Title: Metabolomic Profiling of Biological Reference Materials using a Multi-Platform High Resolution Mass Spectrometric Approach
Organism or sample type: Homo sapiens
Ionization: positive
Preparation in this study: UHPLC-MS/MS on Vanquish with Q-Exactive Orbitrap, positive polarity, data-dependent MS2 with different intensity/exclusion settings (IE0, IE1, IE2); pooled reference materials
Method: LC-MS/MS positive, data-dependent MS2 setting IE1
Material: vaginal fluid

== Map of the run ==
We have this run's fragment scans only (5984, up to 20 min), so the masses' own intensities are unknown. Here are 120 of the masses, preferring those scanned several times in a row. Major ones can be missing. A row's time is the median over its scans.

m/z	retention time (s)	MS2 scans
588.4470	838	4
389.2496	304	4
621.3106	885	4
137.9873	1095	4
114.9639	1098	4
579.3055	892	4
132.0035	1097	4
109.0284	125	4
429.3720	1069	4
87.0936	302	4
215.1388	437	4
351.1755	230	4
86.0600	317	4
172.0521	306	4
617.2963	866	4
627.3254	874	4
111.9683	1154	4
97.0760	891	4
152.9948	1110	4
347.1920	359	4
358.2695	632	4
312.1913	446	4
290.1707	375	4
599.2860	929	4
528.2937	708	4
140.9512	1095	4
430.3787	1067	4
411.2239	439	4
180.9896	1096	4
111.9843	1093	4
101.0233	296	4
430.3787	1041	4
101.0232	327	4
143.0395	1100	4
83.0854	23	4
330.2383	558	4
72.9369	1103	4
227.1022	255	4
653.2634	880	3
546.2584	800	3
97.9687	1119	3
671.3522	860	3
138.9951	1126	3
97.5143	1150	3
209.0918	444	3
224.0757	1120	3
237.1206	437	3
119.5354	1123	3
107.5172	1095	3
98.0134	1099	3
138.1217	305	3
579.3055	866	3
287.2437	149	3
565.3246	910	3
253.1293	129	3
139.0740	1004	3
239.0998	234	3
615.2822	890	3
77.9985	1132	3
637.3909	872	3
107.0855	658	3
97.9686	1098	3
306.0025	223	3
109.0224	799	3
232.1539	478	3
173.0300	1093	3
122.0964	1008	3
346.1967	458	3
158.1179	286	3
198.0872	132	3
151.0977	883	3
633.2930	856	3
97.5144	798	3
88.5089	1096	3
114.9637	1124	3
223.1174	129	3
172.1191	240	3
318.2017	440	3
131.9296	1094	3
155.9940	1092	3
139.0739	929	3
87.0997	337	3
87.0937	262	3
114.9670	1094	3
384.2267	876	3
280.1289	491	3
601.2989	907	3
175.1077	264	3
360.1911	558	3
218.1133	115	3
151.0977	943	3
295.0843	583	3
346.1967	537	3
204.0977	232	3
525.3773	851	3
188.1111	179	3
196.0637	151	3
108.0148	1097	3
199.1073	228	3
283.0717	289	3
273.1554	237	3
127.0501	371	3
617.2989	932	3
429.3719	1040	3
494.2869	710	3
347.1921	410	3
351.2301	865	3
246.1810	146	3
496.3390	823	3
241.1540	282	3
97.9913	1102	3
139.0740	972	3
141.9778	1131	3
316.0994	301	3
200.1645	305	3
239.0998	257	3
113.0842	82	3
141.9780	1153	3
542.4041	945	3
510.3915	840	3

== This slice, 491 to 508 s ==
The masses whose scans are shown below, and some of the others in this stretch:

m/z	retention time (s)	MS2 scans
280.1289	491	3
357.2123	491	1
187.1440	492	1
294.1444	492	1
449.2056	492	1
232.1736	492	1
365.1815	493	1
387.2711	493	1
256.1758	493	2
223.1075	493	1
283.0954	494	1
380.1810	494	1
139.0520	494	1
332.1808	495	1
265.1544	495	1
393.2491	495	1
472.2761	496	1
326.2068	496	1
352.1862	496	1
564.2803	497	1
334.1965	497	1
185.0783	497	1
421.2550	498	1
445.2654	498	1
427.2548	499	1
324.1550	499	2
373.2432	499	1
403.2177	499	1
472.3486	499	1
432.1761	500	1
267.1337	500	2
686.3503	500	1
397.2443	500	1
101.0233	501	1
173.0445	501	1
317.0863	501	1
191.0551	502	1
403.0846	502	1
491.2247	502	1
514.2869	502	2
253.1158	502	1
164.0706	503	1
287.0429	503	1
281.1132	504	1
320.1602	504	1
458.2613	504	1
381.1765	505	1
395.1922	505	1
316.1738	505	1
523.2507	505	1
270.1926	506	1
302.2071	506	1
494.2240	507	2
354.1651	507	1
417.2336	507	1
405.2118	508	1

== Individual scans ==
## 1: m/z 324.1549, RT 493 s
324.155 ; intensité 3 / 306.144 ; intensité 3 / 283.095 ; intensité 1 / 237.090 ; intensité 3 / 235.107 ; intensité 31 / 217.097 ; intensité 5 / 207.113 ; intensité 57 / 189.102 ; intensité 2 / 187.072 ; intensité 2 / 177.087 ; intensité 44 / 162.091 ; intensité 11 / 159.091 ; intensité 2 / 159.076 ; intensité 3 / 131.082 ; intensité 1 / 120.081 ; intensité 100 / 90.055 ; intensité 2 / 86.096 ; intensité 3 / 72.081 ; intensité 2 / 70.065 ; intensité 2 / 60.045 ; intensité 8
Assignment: [M+H]+ of C15H21N3O5; probably Phe-Ser-Ala, CC(NC(=O)C(CO)NC(=O)C(N)Cc1ccccc1)C(=O)O or a near isomer.
Peak formulas, by exact mass: m/z 60.045 C2H6NO+; m/z 120.081 C8H10N+; m/z 162.091 C10H12NO+ loss of C5H10N2O4; m/z 177.087 C6H13N2O4+ loss of C9H9NO; m/z 207.113 C11H15N2O2+ loss of C4H7NO3; m/z 217.097 C12H13N2O2+ loss of C3H9NO3; m/z 235.107 C12H15N2O3+ loss of C3H7NO2; m/z 324.155 precursor

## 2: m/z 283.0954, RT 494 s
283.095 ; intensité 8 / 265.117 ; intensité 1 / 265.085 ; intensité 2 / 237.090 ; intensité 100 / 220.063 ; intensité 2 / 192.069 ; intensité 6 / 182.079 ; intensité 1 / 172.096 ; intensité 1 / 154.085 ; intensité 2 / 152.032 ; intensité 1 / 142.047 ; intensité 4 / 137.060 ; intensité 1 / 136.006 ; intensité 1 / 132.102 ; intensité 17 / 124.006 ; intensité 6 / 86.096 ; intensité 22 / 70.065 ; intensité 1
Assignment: Ion C9H19N2O6S+, likely [M+H]+ of C9H18N2O6S; structure open. Likely class: Carboxylic acids and derivatives.
Peak formulas, by exact mass: m/z 86.096 C5H12N+ loss of C4H7NO6S; m/z 124.006 C2H6NO3S+ loss of C7H13NO3; m/z 132.102 C6H14NO2+ loss of C3H5NO4S; m/z 192.069 C7H14NO3S+ loss of C2H5NO3; m/z 237.090 C8H17N2O4S+ loss of CH2O2; m/z 283.095 precursor
Ranked candidates for C9H18N2O6S [M+H]+: CC(C)CC(NC(=O)C(N)CS(=O)(=O)O)C(=O)O (in silico) 0.13; 2-[(2-amino-3-sulfopropanoyl)amino]-3-methylpentanoic acid, CCC(C)C(NC(=O)C(N)CS(=O)(=O)O)C(=O)O 0.09; none of these 0.78

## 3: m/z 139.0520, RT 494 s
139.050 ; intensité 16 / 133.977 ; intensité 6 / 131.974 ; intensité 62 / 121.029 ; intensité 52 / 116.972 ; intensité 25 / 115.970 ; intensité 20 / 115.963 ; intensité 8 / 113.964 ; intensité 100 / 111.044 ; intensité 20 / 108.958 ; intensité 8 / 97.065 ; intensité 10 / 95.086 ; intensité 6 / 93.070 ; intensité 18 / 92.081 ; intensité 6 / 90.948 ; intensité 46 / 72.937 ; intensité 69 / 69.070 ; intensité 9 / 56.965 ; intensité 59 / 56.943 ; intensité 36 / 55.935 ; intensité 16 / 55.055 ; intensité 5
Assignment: Reads as inorganic or metal-containing ion.

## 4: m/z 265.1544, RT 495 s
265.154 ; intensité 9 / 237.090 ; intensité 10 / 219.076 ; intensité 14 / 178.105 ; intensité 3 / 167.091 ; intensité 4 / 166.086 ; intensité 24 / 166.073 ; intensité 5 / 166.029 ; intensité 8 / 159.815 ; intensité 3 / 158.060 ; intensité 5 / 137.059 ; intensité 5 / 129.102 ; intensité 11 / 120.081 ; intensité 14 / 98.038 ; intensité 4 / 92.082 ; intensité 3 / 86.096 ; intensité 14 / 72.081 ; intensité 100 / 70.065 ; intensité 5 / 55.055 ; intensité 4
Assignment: Tentative: Valylphenylalanine (C14H20N2O3, [M+H]+), CC(C)C(N)C(=O)NC(Cc1ccccc1)C(=O)O, or a close isomer. Belongs to Organic acids and derivatives / Carboxylic acids and derivatives.
Peak formulas, by exact mass: m/z 55.055 C4H7+; m/z 70.065 C4H8N+ loss of C10H13NO3; m/z 72.081 C4H10N+ loss of C10H11NO3; m/z 86.096 C5H12N+ loss of C9H9NO3; m/z 120.081 C8H10N+ loss of C6H11NO3; m/z 166.086 C9H12NO2+ loss of C5H9NO; m/z 265.154 precursor

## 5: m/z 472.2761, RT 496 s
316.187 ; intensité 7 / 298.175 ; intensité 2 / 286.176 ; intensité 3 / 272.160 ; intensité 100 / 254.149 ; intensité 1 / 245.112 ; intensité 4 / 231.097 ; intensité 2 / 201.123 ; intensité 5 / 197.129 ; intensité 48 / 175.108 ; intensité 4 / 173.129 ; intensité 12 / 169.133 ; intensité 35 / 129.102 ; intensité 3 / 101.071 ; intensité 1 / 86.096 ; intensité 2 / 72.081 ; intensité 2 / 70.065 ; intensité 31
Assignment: Ion C21H38N5O7+, likely [M+H]+ of C21H37N5O7; structure open. Likely class: Polypeptides.
Peak formulas, by exact mass: m/z 70.065 C4H8N+; m/z 169.133 C9H17N2O+; m/z 173.129 C8H17N2O2+; m/z 175.108 C7H15N2O3+; m/z 197.129 C10H17N2O2+; m/z 201.123 C9H17N2O3+; m/z 272.160 C12H22N3O4+; m/z 316.187 C14H26N3O5+ loss of C7H12N2O2

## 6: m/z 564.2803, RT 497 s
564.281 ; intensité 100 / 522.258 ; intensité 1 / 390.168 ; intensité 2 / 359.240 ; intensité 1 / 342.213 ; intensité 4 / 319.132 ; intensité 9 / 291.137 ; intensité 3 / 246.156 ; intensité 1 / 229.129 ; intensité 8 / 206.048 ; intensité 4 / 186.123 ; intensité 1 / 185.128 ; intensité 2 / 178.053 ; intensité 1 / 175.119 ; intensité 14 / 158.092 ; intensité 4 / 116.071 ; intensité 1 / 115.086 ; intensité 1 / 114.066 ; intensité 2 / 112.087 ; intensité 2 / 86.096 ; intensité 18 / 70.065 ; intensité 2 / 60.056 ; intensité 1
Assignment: By mass alone: 158.092 C6H12N3O2+, 116.071 C5H10NO2+, 114.066 C4H8N3O+, 112.087 C5H10N3+, 86.096 C5H12N+, 70.065 C4H8N+. Possible markers: 86.096 (leucine or isoleucine immonium). Ranked ion formulas (unconfirmed): C30H38N5O6+ 0.10. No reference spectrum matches.

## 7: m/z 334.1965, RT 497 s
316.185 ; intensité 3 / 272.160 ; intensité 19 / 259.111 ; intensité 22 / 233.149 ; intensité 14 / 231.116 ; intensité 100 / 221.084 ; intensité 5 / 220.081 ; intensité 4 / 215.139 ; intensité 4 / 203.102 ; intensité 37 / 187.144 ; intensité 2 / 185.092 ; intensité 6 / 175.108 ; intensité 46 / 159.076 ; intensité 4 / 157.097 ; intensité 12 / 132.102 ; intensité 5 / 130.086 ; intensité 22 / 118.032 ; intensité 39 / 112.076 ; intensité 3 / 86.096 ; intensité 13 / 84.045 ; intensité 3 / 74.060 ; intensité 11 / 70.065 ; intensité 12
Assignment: Tentative composition C14H28N3O6+.
Peak formulas, by exact mass: m/z 70.065 C4H8N+; m/z 74.060 C3H8NO+; m/z 86.096 C5H12N+; m/z 130.086 C6H12NO2+; m/z 132.102 C6H14NO2+; m/z 157.097 C7H13N2O2+ loss of C7H15NO4; m/z 159.076 C6H11N2O3+ loss of C8H17NO3; m/z 175.108 C7H15N2O3+ loss of C7H13NO3; m/z 185.092 C8H13N2O3+ loss of C6H15NO3; m/z 203.102 C8H15N2O4+ loss of C6H13NO2; m/z 233.149 C10H21N2O4+ loss of C4H7NO2; m/z 272.160 C12H22N3O4+ loss of C2H6O2
Ranked candidates for C14H27N3O6 [M+H]+: Thr-Thr-Ile, CCC(C)C(NC(=O)C(NC(=O)C(N)C(C)O)C(C)O)C(=O)O 0.14; Thr-Thr-Leu, CC(C)CC(NC(=O)C(NC(=O)C(N)C(C)O)C(C)O)C(=O)O 0.09; Ile-Thr-Thr, CCC(C)C(N)C(=O)NC(C(=O)NC(C(=O)O)C(C)O)C(C)O 0.06; none of these 0.71

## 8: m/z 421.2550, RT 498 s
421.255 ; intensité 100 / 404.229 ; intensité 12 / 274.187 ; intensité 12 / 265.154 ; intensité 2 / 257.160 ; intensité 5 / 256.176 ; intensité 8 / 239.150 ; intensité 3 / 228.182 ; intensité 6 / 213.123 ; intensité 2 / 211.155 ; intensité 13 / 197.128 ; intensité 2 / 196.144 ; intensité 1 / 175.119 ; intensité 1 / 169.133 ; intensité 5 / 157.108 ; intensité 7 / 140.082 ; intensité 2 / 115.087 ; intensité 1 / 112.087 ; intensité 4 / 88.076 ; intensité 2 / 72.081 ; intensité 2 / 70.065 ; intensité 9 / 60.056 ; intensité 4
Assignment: Ion C20H33N6O4+, likely [M+H]+ of C20H32N6O4; structure open. Likely class: Polypeptides.
Peak formulas, by exact mass: m/z 70.065 C4H8N+; m/z 72.081 C4H10N+; m/z 88.076 C4H10NO+; m/z 112.087 C5H10N3+; m/z 115.087 C5H11N2O+; m/z 140.082 C6H10N3O+; m/z 157.108 C6H13N4O+; m/z 169.133 C9H17N2O+; m/z 175.119 C6H15N4O2+; m/z 196.144 C10H18N3O+; m/z 197.128 C10H17N2O2+; m/z 211.155 C10H19N4O+; m/z 213.123 C10H17N2O3+; m/z 228.182 C10H22N5O+ loss of C10H11NO3; m/z 239.150 C11H19N4O2+ loss of C9H14N2O2; m/z 256.176 C11H22N5O2+ loss of C9H11NO2; m/z 257.160 C11H21N4O3+ loss of C9H12N2O; m/z 265.154 C14H21N2O3+ loss of C6H12N4O; m/z 274.187 C11H24N5O3+ loss of C9H9NO; m/z 404.229 C20H30N5O4+ loss of NH3; m/z 421.255 precursor
Ranked candidates for C20H32N6O4 [M+H]+: Arg-Val-Phe, CC(C)C(NC(=O)C(N)CCCN=C(N)N)C(=O)NC(Cc1ccccc1)C(=O)O 0.49; none of these 0.51

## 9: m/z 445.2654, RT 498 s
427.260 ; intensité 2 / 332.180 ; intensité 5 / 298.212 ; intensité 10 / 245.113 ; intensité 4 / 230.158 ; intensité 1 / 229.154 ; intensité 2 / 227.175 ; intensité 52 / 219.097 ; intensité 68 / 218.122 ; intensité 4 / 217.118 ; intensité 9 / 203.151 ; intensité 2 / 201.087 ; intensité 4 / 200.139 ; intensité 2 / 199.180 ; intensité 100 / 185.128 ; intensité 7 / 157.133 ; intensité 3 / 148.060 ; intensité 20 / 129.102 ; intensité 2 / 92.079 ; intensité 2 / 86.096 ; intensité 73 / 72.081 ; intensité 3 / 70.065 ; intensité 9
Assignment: Ion C20H37N4O7+, likely [M+H]+ of C20H36N4O7; structure open.
Peak formulas, by exact mass: m/z 70.065 C4H8N+; m/z 86.096 C5H12N+; m/z 148.060 C5H10NO4+; m/z 185.128 C9H17N2O2+; m/z 199.180 C11H23N2O+; m/z 201.087 C8H13N2O4+; m/z 217.118 C9H17N2O4+; m/z 219.097 C8H15N2O5+; m/z 227.175 C12H23N2O2+; m/z 245.113 C10H17N2O5+; m/z 298.212 C15H28N3O3+ loss of C5H9NO4

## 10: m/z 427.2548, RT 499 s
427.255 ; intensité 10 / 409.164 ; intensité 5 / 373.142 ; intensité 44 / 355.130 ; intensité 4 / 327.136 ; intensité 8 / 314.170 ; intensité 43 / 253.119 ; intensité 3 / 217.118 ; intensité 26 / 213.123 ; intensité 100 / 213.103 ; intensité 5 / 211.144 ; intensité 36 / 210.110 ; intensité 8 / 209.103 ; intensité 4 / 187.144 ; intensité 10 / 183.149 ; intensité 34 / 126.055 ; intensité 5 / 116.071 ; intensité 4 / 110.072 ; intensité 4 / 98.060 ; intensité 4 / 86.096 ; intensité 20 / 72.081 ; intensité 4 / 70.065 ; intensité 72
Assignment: Ion C20H35N4O6+, likely [M+H]+ of C20H34N4O6; structure open.
Peak formulas, by exact mass: m/z 70.065 C4H8N+; m/z 72.081 C4H10N+; m/z 86.096 C5H12N+; m/z 98.060 C5H8NO+; m/z 116.071 C5H10NO2+; m/z 126.055 C6H8NO2+; m/z 183.149 C10H19N2O+; m/z 187.144 C9H19N2O2+; m/z 209.103 C9H13N4O2+; m/z 211.144 C11H19N2O2+; m/z 213.103 C13H13N2O+; m/z 213.123 C10H17N2O3+; m/z 217.118 C9H17N2O4+; m/z 314.170 C14H24N3O5+ loss of C6H11NO; m/z 427.255 precursor

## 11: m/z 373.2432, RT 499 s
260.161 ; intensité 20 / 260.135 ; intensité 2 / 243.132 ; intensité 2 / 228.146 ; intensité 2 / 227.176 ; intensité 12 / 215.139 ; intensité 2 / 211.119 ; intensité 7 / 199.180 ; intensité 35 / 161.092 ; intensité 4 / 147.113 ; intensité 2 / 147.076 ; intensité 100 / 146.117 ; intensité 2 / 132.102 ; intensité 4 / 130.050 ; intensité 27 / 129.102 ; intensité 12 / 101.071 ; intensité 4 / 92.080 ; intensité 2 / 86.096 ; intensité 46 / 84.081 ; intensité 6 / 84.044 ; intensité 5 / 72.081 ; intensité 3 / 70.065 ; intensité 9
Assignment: Ion C17H33N4O5+, likely [M+H]+ of C17H32N4O5; structure open.
Peak formulas, by exact mass: m/z 70.065 C4H8N+; m/z 84.044 C4H6NO+; m/z 84.081 C5H10N+; m/z 86.096 C5H12N+; m/z 101.071 C4H9N2O+; m/z 129.102 C6H13N2O+; m/z 130.050 C5H8NO3+; m/z 147.076 C5H11N2O3+; m/z 199.180 C11H23N2O+ loss of C6H10N2O4; m/z 211.119 C9H15N4O2+ loss of C8H18O3; m/z 227.176 C12H23N2O2+ loss of C5H10N2O3; m/z 260.161 C11H22N3O4+ loss of C6H11NO

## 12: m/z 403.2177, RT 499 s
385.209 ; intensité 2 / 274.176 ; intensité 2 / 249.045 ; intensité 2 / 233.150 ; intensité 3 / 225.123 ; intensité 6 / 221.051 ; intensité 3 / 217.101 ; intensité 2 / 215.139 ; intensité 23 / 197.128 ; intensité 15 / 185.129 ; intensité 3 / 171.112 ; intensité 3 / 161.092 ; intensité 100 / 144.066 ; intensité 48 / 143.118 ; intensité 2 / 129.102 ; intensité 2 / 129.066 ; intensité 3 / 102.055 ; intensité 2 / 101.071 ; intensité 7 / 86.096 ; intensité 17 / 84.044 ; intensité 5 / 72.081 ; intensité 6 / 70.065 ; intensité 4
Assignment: Ion C17H31N4O7+, likely [M+H]+ of C17H30N4O7; structure open.
Peak formulas, by exact mass: m/z 72.081 C4H10N+; m/z 84.044 C4H6NO+; m/z 86.096 C5H12N+; m/z 101.071 C4H9N2O+; m/z 144.066 C6H10NO3+; m/z 161.092 C6H13N2O3+; m/z 197.128 C10H17N2O2+; m/z 215.139 C10H19N2O3+ loss of C7H12N2O4; m/z 225.123 C11H17N2O3+ loss of C6H14N2O4

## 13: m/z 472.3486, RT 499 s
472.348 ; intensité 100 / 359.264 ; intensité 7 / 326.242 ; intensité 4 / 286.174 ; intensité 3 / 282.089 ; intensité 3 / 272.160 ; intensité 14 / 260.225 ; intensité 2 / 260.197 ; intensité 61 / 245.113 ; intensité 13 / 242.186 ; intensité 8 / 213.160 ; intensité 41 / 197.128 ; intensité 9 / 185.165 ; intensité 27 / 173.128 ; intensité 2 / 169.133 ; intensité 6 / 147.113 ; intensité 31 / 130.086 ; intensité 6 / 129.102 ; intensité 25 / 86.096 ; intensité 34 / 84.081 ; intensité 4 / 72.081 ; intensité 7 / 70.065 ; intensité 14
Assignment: Ion C23H46N5O5+, likely [M+H]+ of C23H45N5O5; structure open. Likely class: Polypeptides.
Peak formulas, by exact mass: m/z 70.065 C4H8N+; m/z 72.081 C4H10N+; m/z 84.081 C5H10N+; m/z 86.096 C5H12N+; m/z 129.102 C6H13N2O+; m/z 130.086 C6H12NO2+; m/z 147.113 C6H15N2O2+; m/z 169.133 C9H17N2O+; m/z 185.165 C10H21N2O+; m/z 197.128 C10H17N2O2+; m/z 213.160 C11H21N2O2+; m/z 242.186 C12H24N3O2+; m/z 245.113 C10H17N2O5+; m/z 260.197 C12H26N3O3+; m/z 272.160 C12H22N3O4+; m/z 359.264 C17H35N4O4+ loss of C6H11NO; m/z 472.348 precursor

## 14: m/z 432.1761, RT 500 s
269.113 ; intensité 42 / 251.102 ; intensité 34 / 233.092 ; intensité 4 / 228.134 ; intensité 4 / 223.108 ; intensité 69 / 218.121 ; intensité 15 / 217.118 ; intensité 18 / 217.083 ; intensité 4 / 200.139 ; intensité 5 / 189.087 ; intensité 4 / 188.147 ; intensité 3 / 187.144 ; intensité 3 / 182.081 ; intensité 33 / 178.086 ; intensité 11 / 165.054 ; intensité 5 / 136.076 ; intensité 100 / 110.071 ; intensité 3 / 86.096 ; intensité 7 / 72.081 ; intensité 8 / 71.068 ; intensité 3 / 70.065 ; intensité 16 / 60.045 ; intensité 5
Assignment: [M+H]+ of C21H25N3O7; a weak lead is Tyr-Ser-Tyr, NC(Cc1ccc(O)cc1)C(=O)NC(CO)C(=O)NC(Cc1ccc(O)cc1)C(=O)O or something close to it. Likely class: Polypeptides.
Peak formulas, by exact mass: m/z 60.045 C2H6NO+; m/z 70.065 C4H8N+; m/z 72.081 C4H10N+; m/z 86.096 C5H12N+; m/z 136.076 C8H10NO+; m/z 165.054 C9H9O3+; m/z 178.086 C10H12NO2+; m/z 182.081 C9H12NO3+; m/z 200.139 C9H18N3O2+; m/z 217.118 C9H17N2O4+; m/z 223.108 C11H15N2O3+; m/z 233.092 C12H13N2O3+ loss of C9H13NO4; m/z 251.102 C12H15N2O4+ loss of C9H11NO3; m/z 269.113 C12H17N2O5+ loss of C9H9NO2

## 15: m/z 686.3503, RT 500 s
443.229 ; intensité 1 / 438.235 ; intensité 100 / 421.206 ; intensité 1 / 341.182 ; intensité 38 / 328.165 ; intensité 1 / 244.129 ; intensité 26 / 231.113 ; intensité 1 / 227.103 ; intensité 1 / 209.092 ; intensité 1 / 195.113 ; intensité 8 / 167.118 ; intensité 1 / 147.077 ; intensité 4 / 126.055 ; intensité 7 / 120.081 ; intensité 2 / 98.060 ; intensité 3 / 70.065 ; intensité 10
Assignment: By mass alone: 126.055 C6H8NO2+, 70.065 C4H8N+. No formula scored well. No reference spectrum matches.

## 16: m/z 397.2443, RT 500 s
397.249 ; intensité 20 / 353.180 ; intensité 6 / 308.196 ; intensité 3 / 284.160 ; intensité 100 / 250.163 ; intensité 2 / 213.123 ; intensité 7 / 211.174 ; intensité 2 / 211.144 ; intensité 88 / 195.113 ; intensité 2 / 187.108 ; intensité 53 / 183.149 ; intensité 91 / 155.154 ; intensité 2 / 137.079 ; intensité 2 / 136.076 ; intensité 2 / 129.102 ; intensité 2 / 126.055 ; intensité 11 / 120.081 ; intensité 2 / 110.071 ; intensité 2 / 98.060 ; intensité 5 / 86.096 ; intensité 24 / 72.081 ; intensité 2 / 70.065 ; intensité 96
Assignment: Ion C19H33N4O5+, likely [M+H]+ of C19H32N4O5; structure open. Likely class: Polypeptides.
Peak formulas, by exact mass: m/z 70.065 C4H8N+; m/z 86.096 C5H12N+; m/z 98.060 C5H8NO+; m/z 126.055 C6H8NO2+; m/z 183.149 C10H19N2O+; m/z 187.108 C8H15N2O3+; m/z 211.144 C11H19N2O2+ loss of C8H14N2O3; m/z 213.123 C10H17N2O3+ loss of C9H16N2O2; m/z 284.160 C13H22N3O4+ loss of C6H11NO; m/z 397.249 precursor
Ranked candidates for C19H32N4O5 [M+H]+: CC(C)CC(N)C(=O)N1CCCC1C(=O)N1CCCC1C(=O)NC(C)C(=O)O (in silico) 0.07; CCC(C)C(N)C(=O)N1CCCC1C(=O)N1CCCC1C(=O)NC(C)C(=O)O (in silico) 0.07; none of these 0.86

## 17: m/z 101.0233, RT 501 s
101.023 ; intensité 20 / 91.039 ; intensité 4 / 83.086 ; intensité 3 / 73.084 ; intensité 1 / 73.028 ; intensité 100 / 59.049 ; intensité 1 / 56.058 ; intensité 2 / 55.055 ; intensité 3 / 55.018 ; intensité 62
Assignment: The ion is C4H5O3+.
Peak formulas, by exact mass: m/z 55.018 C3H3O+ loss of CH2O2; m/z 73.028 C3H5O2+ loss of CO; m/z 101.023 precursor

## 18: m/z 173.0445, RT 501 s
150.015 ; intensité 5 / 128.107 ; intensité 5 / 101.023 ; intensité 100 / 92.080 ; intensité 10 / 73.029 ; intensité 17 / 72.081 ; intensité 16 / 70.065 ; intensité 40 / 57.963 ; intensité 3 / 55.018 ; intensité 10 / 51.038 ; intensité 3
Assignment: By mass alone: 101.023 C4H5O3+, 73.029 C3H5O2+, 55.018 C3H3O+. No formula scored well. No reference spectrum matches.

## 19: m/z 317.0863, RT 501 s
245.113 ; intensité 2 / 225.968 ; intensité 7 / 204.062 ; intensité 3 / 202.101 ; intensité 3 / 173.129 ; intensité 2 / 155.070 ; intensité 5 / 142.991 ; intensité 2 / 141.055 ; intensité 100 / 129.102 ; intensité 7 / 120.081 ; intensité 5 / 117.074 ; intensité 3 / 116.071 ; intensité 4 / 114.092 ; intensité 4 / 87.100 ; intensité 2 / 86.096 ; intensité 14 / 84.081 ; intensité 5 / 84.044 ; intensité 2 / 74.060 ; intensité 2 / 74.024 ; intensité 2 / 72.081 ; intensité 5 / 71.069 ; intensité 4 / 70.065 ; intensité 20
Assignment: Neutral losses: C6H8O6 to 141.055. By mass alone: 141.055 C7H9O3+, 120.081 C8H10N+, 86.096 C5H12N+, 84.081 C5H10N+, 70.065 C4H8N+. Possible markers: 70.065 (proline immonium). No formula scored well. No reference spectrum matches.

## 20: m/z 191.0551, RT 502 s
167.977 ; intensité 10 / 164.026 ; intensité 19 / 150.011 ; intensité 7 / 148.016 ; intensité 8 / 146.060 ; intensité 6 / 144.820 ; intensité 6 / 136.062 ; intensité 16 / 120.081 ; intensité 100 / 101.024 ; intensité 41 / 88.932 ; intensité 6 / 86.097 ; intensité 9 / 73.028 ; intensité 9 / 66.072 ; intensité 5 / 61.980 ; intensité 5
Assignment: By mass alone: 120.081 C8H10N+, 101.024 C4H5O3+, 73.028 C3H5O2+. Possible markers: 120.081 (phenylalanine immonium). No formula scored well. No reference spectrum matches.

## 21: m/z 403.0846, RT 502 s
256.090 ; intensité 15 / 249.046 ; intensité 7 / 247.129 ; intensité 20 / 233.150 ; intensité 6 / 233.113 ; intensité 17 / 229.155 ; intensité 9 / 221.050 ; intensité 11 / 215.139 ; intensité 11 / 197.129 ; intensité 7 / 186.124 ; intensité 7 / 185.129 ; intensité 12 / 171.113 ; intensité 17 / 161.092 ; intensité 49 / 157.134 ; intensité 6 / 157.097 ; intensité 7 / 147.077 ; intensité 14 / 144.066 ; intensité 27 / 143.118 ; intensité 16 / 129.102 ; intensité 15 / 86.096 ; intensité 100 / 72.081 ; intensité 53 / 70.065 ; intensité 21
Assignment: By mass alone: 171.113 C8H15N2O2+, 161.092 C6H13N2O3+, 157.134 C8H17N2O+, 157.097 C7H13N2O2+, 147.077 C5H11N2O3+, 144.066 C6H10NO3+, 143.118 C7H15N2O+, 129.102 C6H13N2O+, 86.096 C5H12N+, 72.081 C4H10N+, 70.065 C4H8N+. Possible markers: 86.096 (leucine or isoleucine immonium), 70.065 (proline immonium). No formula scored well. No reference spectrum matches.

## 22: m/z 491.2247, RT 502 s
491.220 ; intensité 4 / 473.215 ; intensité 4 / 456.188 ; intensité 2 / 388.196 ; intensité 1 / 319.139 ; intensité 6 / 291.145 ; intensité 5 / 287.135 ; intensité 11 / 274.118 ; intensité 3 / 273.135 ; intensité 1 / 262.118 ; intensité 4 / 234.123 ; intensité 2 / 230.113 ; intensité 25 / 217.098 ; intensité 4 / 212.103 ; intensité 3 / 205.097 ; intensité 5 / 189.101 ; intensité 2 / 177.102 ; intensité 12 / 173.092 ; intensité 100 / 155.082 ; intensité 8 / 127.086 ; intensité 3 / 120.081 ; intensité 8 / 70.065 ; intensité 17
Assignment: Ion C22H31N6O7+, likely [M+H]+ of C22H30N6O7; structure open. Likely class: Polypeptides.
Peak formulas, by exact mass: m/z 70.065 C4H8N+; m/z 120.081 C8H10N+; m/z 155.082 C7H11N2O2+; m/z 173.092 C7H13N2O3+; m/z 177.102 C10H13N2O+; m/z 205.097 C11H13N2O2+; m/z 230.113 C9H16N3O4+; m/z 262.118 C13H16N3O3+; m/z 287.135 C11H19N4O5+; m/z 291.145 C14H19N4O3+; m/z 319.139 C15H19N4O4+ loss of C7H12N2O3; m/z 473.215 C22H29N6O6+ loss of H2O; m/z 491.220 precursor
Ranked candidates for C22H30N6O7 [M+H]+: NCC(=O)NC(Cc1ccccc1)C(=O)NCC(=O)NCC(=O)N1CCCC1C(=O)NCC(=O)O (in silico) 0.21; none of these 0.79

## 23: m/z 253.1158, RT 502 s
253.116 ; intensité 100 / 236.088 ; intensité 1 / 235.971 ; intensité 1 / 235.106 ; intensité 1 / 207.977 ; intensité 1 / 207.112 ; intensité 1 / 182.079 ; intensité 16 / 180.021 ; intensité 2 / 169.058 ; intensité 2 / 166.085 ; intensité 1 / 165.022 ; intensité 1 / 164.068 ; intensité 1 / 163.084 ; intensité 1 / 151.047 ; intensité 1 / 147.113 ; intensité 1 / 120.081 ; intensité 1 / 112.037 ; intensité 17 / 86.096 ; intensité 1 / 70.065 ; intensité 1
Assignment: Ion C10H18N2NaO4+, likely [M+Na]+ of C10H18N2O4; structure open. Likely class: Carboxylic acids and derivatives.
Peak formulas, by exact mass: m/z 86.096 C5H12N+ loss of C5H6NNaO4; m/z 112.037 C3H7NNaO2+ loss of C7H11NO2; m/z 163.084 C7H12N2NaO+ loss of C3H6O3; m/z 164.068 C7H11NNaO2+ loss of C3H7NO2; m/z 169.058 C5H10N2NaO3+ loss of C5H8O; m/z 182.079 C7H13NNaO3+ loss of C3H5NO; m/z 235.106 C10H16N2NaO3+ loss of H2O; m/z 253.116 precursor
Ranked candidates for C10H18N2O4 [M+Na]+: CCCCC(=O)NCC(=O)NC(C)C(=O)O (in silico) 0.06; CC(C)CC(=O)NCC(=O)NC(C)C(=O)O (in silico) 0.04; none of these 0.90

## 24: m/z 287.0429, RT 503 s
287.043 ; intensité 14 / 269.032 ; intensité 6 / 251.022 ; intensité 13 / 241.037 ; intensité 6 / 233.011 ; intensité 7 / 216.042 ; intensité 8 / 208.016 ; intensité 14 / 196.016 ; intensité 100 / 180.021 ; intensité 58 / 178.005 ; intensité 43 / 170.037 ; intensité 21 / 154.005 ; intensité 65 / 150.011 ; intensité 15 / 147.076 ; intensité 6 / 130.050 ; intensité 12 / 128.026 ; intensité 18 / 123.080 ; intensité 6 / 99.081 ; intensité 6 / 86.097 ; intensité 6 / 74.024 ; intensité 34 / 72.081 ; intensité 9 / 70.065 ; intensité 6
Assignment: Ion C11H12ClN2O5+, likely [M+H]+ of C11H11ClN2O5; structure open.
Peak formulas, by exact mass: m/z 70.065 C4H8N+; m/z 74.024 C2H4NO2+; m/z 123.080 C8H11O+ loss of C3HClN2O4; m/z 128.026 C6H7ClN+ loss of C5H5NO5; m/z 130.050 C5H8NO3+ loss of C6H4ClNO2; m/z 150.011 C8H5ClN+ loss of C3H7NO5; m/z 154.005 C7H5ClNO+ loss of C4H7NO4; m/z 170.037 C8H9ClNO+ loss of C3H3NO4; m/z 178.005 C9H5ClNO+ loss of C2H7NO4; m/z 180.021 C9H7ClNO+ loss of C2H5NO4; m/z 196.016 C9H7ClNO2+ loss of C2H5NO3; m/z 208.016 C10H7ClNO2+ loss of CH5NO3; m/z 216.042 C9H11ClNO3+ loss of C2HNO2; m/z 233.011 C11H6ClN2O2+ loss of 3 H2O; m/z 241.037 C10H10ClN2O3+ loss of CH2O2; m/z 251.022 C11H8ClN2O3+ loss of 2 H2O; m/z 269.032 C11H10ClN2O4+ loss of H2O; m/z 287.043 precursor

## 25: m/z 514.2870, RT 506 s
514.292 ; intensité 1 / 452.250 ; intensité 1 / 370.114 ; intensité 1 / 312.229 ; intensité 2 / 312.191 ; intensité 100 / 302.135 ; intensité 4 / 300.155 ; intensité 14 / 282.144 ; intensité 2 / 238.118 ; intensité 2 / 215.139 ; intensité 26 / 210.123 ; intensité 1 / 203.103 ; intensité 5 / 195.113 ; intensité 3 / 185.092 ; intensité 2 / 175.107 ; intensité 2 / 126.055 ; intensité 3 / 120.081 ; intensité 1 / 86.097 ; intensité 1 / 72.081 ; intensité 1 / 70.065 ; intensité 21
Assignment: Ion C23H40N5O8+, likely [M+H]+ of C23H39N5O8; structure open. Likely class: Polypeptides.
Peak formulas, by exact mass: m/z 70.065 C4H8N+; m/z 203.103 C8H15N2O4+; m/z 215.139 C10H19N2O3+; m/z 300.155 C13H22N3O5+; m/z 312.191 C15H26N3O4+; m/z 514.292 precursor
Ranked candidates for C23H39N5O8 [M+H]+: CC(C)C(NC(=O)C1CCCN1C(=O)C1CCCN1C(=O)C(NC(=O)C(N)C(C)O)C(C)O)C(=O)O (in silico) 0.22; none of these 0.78

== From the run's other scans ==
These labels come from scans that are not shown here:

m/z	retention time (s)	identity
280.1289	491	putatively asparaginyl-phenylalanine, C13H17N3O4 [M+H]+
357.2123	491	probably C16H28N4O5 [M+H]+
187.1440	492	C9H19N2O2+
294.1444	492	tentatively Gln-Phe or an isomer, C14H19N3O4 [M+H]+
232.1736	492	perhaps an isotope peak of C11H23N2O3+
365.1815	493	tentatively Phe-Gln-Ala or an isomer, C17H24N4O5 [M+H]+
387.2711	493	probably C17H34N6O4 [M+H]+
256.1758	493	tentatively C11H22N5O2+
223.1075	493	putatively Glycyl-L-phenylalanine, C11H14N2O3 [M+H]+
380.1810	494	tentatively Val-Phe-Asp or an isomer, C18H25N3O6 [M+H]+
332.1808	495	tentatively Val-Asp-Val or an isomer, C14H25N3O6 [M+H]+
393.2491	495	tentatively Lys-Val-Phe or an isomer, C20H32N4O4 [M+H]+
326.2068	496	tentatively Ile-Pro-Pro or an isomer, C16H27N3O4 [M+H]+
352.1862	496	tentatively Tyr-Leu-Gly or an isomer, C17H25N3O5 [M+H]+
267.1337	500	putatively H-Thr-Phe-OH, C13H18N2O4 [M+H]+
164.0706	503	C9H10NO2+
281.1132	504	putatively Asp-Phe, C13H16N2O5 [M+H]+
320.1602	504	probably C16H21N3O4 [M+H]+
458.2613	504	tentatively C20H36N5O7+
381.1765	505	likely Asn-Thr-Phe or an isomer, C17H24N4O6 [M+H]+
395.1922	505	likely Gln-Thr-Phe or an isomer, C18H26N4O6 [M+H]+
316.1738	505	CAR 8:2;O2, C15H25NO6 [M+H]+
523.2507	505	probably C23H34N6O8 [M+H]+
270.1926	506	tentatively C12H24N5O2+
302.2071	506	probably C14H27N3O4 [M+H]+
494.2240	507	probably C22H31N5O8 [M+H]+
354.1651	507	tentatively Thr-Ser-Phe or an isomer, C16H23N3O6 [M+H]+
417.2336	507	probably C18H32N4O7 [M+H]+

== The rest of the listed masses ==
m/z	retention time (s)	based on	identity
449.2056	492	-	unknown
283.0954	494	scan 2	probably C9H18N2O6S [M+H]+
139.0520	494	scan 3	probably an inorganic or metal-containing ion
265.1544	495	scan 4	tentatively Valylphenylalanine or an isomer, C14H20N2O3 [M+H]+
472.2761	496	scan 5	probably C21H37N5O7 [M+H]+
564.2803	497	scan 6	unknown
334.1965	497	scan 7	tentatively C14H28N3O6+
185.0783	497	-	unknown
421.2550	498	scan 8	probably C20H32N6O4 [M+H]+
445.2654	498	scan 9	probably C20H36N4O7 [M+H]+
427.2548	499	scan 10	probably C20H34N4O6 [M+H]+
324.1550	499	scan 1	likely Phe-Ser-Ala or an isomer, C15H21N3O5 [M+H]+
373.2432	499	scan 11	probably C17H32N4O5 [M+H]+
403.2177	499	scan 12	probably C17H30N4O7 [M+H]+
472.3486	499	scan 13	probably C23H45N5O5 [M+H]+
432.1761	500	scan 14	tentatively Tyr-Ser-Tyr or an isomer, C21H25N3O7 [M+H]+
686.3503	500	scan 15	unknown
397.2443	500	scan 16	probably C19H32N4O5 [M+H]+
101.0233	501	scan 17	C4H5O3+
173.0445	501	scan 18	unknown
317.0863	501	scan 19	unknown
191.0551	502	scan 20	unknown
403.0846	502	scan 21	unknown
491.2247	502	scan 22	probably C22H30N6O7 [M+H]+
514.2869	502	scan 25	probably C23H39N5O8 [M+H]+
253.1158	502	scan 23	probably C10H18N2O4 [M+Na]+
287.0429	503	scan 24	probably C11H11ClN2O5 [M+H]+
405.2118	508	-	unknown